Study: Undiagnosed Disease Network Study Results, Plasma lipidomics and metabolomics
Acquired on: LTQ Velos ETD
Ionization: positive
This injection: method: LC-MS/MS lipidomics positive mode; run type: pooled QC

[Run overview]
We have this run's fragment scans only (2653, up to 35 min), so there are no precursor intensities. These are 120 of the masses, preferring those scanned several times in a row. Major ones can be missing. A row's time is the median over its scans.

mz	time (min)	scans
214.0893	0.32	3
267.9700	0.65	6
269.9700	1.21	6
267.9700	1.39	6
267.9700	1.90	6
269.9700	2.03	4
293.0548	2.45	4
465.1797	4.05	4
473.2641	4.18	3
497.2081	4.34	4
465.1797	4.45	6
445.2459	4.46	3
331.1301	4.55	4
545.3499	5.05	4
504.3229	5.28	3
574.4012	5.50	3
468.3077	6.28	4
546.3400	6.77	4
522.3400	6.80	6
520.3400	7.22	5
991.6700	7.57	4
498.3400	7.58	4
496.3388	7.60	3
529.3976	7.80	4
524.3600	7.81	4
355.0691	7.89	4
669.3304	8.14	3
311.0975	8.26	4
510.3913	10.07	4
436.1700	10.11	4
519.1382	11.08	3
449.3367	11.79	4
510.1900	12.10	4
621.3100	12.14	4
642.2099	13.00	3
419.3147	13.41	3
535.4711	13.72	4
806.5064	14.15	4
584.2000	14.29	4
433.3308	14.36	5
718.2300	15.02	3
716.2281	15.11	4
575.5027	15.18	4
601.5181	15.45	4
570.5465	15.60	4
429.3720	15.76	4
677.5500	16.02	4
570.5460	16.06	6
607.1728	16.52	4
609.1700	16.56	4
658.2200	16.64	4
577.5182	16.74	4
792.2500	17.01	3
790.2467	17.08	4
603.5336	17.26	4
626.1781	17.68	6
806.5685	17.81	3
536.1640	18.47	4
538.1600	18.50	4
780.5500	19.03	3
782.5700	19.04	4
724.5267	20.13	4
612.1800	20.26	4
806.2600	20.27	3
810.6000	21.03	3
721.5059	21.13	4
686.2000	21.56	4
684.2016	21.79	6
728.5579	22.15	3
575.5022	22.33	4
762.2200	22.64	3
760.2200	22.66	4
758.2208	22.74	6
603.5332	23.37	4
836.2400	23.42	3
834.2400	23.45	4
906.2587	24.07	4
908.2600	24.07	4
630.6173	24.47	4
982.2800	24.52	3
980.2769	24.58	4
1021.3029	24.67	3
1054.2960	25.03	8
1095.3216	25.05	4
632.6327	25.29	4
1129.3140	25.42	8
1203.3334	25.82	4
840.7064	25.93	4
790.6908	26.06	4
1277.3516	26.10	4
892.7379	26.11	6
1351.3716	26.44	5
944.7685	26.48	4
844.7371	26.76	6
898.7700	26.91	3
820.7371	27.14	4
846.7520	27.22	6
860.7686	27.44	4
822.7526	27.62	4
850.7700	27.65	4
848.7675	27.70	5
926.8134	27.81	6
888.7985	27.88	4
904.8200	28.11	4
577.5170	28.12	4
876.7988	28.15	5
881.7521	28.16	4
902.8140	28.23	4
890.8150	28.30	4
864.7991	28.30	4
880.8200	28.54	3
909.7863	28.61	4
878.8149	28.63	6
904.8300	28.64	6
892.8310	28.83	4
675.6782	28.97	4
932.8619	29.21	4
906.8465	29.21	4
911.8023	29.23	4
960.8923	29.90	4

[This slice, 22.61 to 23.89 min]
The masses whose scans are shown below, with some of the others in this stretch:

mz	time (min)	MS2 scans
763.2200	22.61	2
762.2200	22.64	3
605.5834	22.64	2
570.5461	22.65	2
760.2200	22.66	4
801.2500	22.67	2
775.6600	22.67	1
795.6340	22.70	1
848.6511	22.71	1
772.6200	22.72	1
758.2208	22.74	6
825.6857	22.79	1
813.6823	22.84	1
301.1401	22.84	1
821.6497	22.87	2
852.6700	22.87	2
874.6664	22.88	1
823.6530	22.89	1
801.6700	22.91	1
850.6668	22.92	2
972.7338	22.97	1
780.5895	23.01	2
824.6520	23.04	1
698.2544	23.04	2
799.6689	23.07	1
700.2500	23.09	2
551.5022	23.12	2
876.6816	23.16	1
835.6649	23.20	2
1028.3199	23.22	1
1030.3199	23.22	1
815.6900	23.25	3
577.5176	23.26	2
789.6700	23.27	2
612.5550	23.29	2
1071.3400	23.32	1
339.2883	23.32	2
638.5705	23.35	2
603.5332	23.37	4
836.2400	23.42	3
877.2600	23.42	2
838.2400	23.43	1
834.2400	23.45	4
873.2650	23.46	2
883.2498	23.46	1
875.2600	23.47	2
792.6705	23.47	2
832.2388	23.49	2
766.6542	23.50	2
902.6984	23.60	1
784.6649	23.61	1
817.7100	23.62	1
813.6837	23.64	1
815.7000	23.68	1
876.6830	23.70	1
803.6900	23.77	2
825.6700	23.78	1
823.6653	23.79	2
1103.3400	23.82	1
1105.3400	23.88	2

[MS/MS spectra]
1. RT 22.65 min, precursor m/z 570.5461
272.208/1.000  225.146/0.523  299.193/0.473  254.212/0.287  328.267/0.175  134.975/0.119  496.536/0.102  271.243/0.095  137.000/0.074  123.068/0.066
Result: Best ion formula, uncertain: C35H72NO4+. This scan alone may not settle the call. Much of the strong signal is not assigned to this ion.

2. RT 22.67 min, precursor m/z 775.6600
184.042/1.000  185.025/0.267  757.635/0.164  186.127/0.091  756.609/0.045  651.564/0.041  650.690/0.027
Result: Best ion formula, uncertain: C44H90N2O6P+. The selected precursor is its M+2 isotope peak.

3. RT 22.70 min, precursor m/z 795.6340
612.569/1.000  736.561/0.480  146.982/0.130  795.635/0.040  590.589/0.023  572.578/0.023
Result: Ion C44H89N2NaO6P+, likely [M+Na]+ of C44H89N2O6P; structure open. (p = 0.76). Likely class: Sphingolipids.
Annotated peaks: m/z 146.982 C2H5NaO4P+ | m/z 736.561 C41H80NNaO6P+ (C3H9N lost) | m/z 795.635 precursor

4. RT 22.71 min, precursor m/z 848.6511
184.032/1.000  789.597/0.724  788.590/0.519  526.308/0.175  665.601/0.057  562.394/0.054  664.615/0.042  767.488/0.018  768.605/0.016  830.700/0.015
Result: Best ion formula, uncertain: C50H91NO7P+. This scan alone may not settle the call.

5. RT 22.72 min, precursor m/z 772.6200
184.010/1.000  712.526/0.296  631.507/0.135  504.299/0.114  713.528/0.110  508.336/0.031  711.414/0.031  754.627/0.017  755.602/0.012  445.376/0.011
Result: Best ion formula, uncertain: C44H87NO7P+. This scan alone may not settle the call. Much of the strong signal is not assigned to this ion.

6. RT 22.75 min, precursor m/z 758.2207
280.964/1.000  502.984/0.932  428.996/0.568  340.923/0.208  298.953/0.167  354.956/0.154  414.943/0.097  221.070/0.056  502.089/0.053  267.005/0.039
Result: Reads as siloxane background ion. This scan alone may not settle the call. (p = 0.93)

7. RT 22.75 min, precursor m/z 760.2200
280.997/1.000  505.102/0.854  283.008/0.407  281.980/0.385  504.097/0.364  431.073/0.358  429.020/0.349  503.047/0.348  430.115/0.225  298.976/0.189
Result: Reads as siloxane background ion. This scan alone may not settle the call. (p = 0.93)

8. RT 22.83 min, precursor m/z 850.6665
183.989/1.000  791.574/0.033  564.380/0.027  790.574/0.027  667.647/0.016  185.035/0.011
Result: Best ion formula, uncertain: C50H93NO7P+. This scan alone may not settle the call.

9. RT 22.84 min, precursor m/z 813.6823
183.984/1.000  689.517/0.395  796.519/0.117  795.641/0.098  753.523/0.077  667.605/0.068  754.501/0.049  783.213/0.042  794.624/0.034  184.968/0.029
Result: Ion formula C47H94N2O6P+; adduct and structure open. This scan alone may not settle the call. Much of the strong signal is not assigned to this ion.

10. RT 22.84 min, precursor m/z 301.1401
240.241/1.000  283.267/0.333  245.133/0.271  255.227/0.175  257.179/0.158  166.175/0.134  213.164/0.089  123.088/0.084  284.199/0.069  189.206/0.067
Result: Best ion formula, uncertain: C16H22NaO4+. This scan alone may not settle the call. Much of the strong signal is not assigned to this ion.

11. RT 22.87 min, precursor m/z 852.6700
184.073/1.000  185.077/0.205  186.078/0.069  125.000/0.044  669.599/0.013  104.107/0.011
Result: Likely the lipid PC O-42:5 (C50H92NO7P, [M+H]+). The selected precursor is its M+2 isotope peak. (p = 0.72)

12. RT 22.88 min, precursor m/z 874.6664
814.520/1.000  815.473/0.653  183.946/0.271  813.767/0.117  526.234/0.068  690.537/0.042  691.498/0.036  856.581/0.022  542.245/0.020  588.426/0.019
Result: Best ion formula, uncertain: C52H93NO7P+. This scan alone may not settle the call. Much of the strong signal is not assigned to this ion.

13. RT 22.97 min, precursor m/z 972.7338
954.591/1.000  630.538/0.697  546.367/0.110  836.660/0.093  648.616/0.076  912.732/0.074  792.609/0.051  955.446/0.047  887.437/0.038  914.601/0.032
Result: Ion formula C54H102NO13+; adduct and structure open. This scan alone may not settle the call.

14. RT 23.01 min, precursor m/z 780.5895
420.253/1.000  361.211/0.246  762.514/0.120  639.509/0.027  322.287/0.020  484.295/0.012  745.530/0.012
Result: A weak lead: PE 40:3, C45H84NO8P, [M+H-H2O]+. This scan alone may not settle the call. (p = 0.60).
Annotated peaks: m/z 420.253 C27H34NO3+

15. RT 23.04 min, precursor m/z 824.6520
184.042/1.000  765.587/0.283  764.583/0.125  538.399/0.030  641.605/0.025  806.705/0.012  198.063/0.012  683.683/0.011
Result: Best ion formula, uncertain: C48H91NO7P+. This scan alone may not settle the call.

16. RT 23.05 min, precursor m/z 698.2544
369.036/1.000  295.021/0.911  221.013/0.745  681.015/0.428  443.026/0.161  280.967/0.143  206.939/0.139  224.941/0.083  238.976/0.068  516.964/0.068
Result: Reads as siloxane background ion. This scan alone may not settle the call. (p = 0.93)

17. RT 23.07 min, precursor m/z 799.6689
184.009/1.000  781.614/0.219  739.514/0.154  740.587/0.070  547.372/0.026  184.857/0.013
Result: Ion formula C46H92N2O6P+; adduct and structure open. This scan alone may not settle the call.

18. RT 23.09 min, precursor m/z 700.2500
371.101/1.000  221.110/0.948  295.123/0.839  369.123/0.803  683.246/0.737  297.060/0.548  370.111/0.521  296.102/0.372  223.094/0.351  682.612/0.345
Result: Reads as siloxane background ion. This scan alone may not settle the call. (p = 0.93)

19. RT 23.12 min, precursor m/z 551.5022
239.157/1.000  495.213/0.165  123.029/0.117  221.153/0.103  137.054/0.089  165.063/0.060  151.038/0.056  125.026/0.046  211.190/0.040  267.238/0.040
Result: Ion formula C35H67O4+; adduct and structure open. This scan alone may not settle the call. Much of the strong signal is not assigned to this ion.

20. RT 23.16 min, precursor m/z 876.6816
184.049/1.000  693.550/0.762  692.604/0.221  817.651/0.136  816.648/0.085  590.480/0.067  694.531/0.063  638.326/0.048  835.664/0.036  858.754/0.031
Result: Best ion formula, uncertain: C52H95NO7P+. This scan alone may not settle the call. (p = 0.69)

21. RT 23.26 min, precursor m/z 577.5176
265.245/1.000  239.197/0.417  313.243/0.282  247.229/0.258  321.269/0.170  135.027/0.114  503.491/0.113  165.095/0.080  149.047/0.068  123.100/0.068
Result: Best ion formula, uncertain: C37H69O4+. This scan alone may not settle the call. Much of the strong signal is not assigned to this ion.

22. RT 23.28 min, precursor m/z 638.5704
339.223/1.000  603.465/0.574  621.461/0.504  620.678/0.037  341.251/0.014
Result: Ion formula C39H76NO5+; adduct and structure open. This scan alone may not settle the call. Much of the strong signal is not assigned to this ion.

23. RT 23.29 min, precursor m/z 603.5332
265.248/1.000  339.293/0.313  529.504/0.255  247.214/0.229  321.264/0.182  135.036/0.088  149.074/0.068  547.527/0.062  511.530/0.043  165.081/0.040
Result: Best ion formula, uncertain: C39H71O4+. Much of the strong signal is not assigned to this ion.

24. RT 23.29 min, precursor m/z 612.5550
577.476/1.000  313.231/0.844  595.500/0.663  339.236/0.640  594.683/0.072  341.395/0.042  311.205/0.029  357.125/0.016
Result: Best ion formula, uncertain: C37H74NO5+. This scan alone may not settle the call. Much of the strong signal is not assigned to this ion.

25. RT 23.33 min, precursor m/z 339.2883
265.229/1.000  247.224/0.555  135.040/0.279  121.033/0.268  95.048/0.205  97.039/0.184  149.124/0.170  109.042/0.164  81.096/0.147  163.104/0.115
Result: Ion formula C21H39O3+; adduct and structure open. This scan alone may not settle the call. Much of the strong signal is not assigned to this ion.

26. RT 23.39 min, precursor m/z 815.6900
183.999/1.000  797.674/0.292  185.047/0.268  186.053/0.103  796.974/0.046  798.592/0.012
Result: A weak lead: SM 42:2;O2, C47H93N2O6P, [M+H]+. The selected precursor is its M+2 isotope peak. (p = 0.58)

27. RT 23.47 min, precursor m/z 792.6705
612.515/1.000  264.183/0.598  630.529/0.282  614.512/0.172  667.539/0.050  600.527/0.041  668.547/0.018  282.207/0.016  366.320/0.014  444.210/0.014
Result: Ion formula C48H90NO7+; adduct and structure open. This scan alone may not settle the call.

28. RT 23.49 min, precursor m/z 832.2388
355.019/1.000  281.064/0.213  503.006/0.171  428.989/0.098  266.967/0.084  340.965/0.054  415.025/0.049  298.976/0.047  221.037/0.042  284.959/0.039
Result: Reads as siloxane background ion. This scan alone may not settle the call. (p = 0.93)

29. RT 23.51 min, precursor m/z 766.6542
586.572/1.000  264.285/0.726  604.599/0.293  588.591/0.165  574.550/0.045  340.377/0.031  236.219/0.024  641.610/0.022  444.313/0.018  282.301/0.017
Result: Best ion formula, uncertain: C46H88NO7+. This scan alone may not settle the call.

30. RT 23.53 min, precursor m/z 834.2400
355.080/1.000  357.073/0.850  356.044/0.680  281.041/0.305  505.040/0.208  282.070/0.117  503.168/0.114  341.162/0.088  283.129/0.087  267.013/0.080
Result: Reads as siloxane background ion. This scan alone may not settle the call. (p = 0.93)

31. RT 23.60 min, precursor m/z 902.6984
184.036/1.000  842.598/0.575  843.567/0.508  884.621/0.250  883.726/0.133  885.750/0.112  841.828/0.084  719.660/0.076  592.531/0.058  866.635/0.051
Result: Best ion formula, uncertain: C54H97NO7P+. This scan alone may not settle the call.

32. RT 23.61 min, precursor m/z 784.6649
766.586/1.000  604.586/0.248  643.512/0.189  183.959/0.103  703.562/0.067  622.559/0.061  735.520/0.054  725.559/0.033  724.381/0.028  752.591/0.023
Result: Ion formula C46H90NO8+; adduct and structure open. This scan alone may not settle the call. Much of the strong signal is not assigned to this ion.

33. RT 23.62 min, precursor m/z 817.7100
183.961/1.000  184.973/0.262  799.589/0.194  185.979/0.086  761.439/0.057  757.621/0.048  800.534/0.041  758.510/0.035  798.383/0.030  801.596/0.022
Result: Best ion formula, uncertain: C47H98N2O6P+. This scan alone may not settle the call. Much of the strong signal is not assigned to this ion.

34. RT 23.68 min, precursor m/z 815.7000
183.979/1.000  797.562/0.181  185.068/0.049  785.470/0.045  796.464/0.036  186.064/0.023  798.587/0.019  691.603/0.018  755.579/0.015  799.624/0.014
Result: Best ion formula, uncertain: C47H96N2O6P+. This scan alone may not settle the call.

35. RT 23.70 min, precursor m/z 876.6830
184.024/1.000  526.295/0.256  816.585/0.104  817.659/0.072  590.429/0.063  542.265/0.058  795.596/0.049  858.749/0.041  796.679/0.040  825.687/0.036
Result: Best ion formula, uncertain: C52H95NO7P+. This scan alone may not settle the call.

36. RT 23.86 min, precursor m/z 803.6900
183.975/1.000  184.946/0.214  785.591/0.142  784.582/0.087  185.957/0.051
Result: Best ion formula, uncertain: C46H94N2O6P+. The selected precursor is its M+2 isotope peak.

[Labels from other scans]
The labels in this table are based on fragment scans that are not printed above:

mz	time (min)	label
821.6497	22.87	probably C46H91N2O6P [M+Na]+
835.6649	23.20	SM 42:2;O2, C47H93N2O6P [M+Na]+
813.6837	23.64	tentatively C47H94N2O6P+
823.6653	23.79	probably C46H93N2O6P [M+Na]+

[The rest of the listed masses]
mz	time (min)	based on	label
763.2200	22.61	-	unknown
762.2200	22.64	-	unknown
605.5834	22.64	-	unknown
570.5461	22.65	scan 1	tentatively C35H72NO4+ (the spectrum may be mixed)
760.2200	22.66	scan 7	probably a siloxane background ion
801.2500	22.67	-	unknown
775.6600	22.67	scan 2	perhaps an isotope peak of C44H90N2O6P+
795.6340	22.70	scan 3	probably C44H89N2O6P [M+Na]+
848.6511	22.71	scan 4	tentatively C50H91NO7P+
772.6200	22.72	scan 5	tentatively C44H87NO7P+ (the spectrum may be mixed)
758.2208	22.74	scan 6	probably a siloxane background ion
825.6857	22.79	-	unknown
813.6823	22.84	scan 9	probably C47H94N2O6P+ (the spectrum may be mixed)
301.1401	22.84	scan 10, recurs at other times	tentatively C16H22NaO4+ (the spectrum may be mixed) (perhaps background, or a peak's tail)
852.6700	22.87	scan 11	perhaps an isotope peak of C50H93NO7P+
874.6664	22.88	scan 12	tentatively C52H93NO7P+ (the spectrum may be mixed)
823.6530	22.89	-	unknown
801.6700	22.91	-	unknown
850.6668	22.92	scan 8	tentatively C50H93NO7P+
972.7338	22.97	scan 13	probably C54H102NO13+
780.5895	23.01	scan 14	tentatively PE 40:3, C45H84NO8P [M+H-H2O]+
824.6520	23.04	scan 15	tentatively C48H91NO7P+
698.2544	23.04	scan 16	probably a siloxane background ion
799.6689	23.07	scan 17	probably C46H92N2O6P+
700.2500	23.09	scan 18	probably a siloxane background ion
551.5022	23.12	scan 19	probably C35H67O4+ (the spectrum may be mixed)
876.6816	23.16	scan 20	tentatively C52H95NO7P+
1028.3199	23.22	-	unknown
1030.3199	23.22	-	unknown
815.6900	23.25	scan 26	perhaps an isotope peak of C47H94N2O6P+
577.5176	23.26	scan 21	tentatively C37H69O4+ (the spectrum may be mixed)
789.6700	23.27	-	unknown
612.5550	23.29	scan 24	tentatively C37H74NO5+ (the spectrum may be mixed)
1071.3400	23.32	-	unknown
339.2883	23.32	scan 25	probably C21H39O3+ (the spectrum may be mixed)
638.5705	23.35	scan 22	probably C39H76NO5+ (the spectrum may be mixed)
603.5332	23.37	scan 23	tentatively C39H71O4+ (the spectrum may be mixed)
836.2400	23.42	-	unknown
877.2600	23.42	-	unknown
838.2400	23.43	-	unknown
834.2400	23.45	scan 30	probably a siloxane background ion
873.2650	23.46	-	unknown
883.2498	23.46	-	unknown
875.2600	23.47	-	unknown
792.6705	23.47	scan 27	probably C48H90NO7+
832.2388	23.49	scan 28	probably a siloxane background ion
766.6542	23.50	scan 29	tentatively C46H88NO7+
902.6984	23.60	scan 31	tentatively C54H97NO7P+
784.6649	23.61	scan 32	probably C46H90NO8+ (the spectrum may be mixed)
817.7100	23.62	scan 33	tentatively C47H98N2O6P+ (the spectrum may be mixed)
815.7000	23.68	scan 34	tentatively C47H96N2O6P+
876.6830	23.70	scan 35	tentatively C52H95NO7P+
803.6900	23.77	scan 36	perhaps an isotope peak of C46H94N2O6P+
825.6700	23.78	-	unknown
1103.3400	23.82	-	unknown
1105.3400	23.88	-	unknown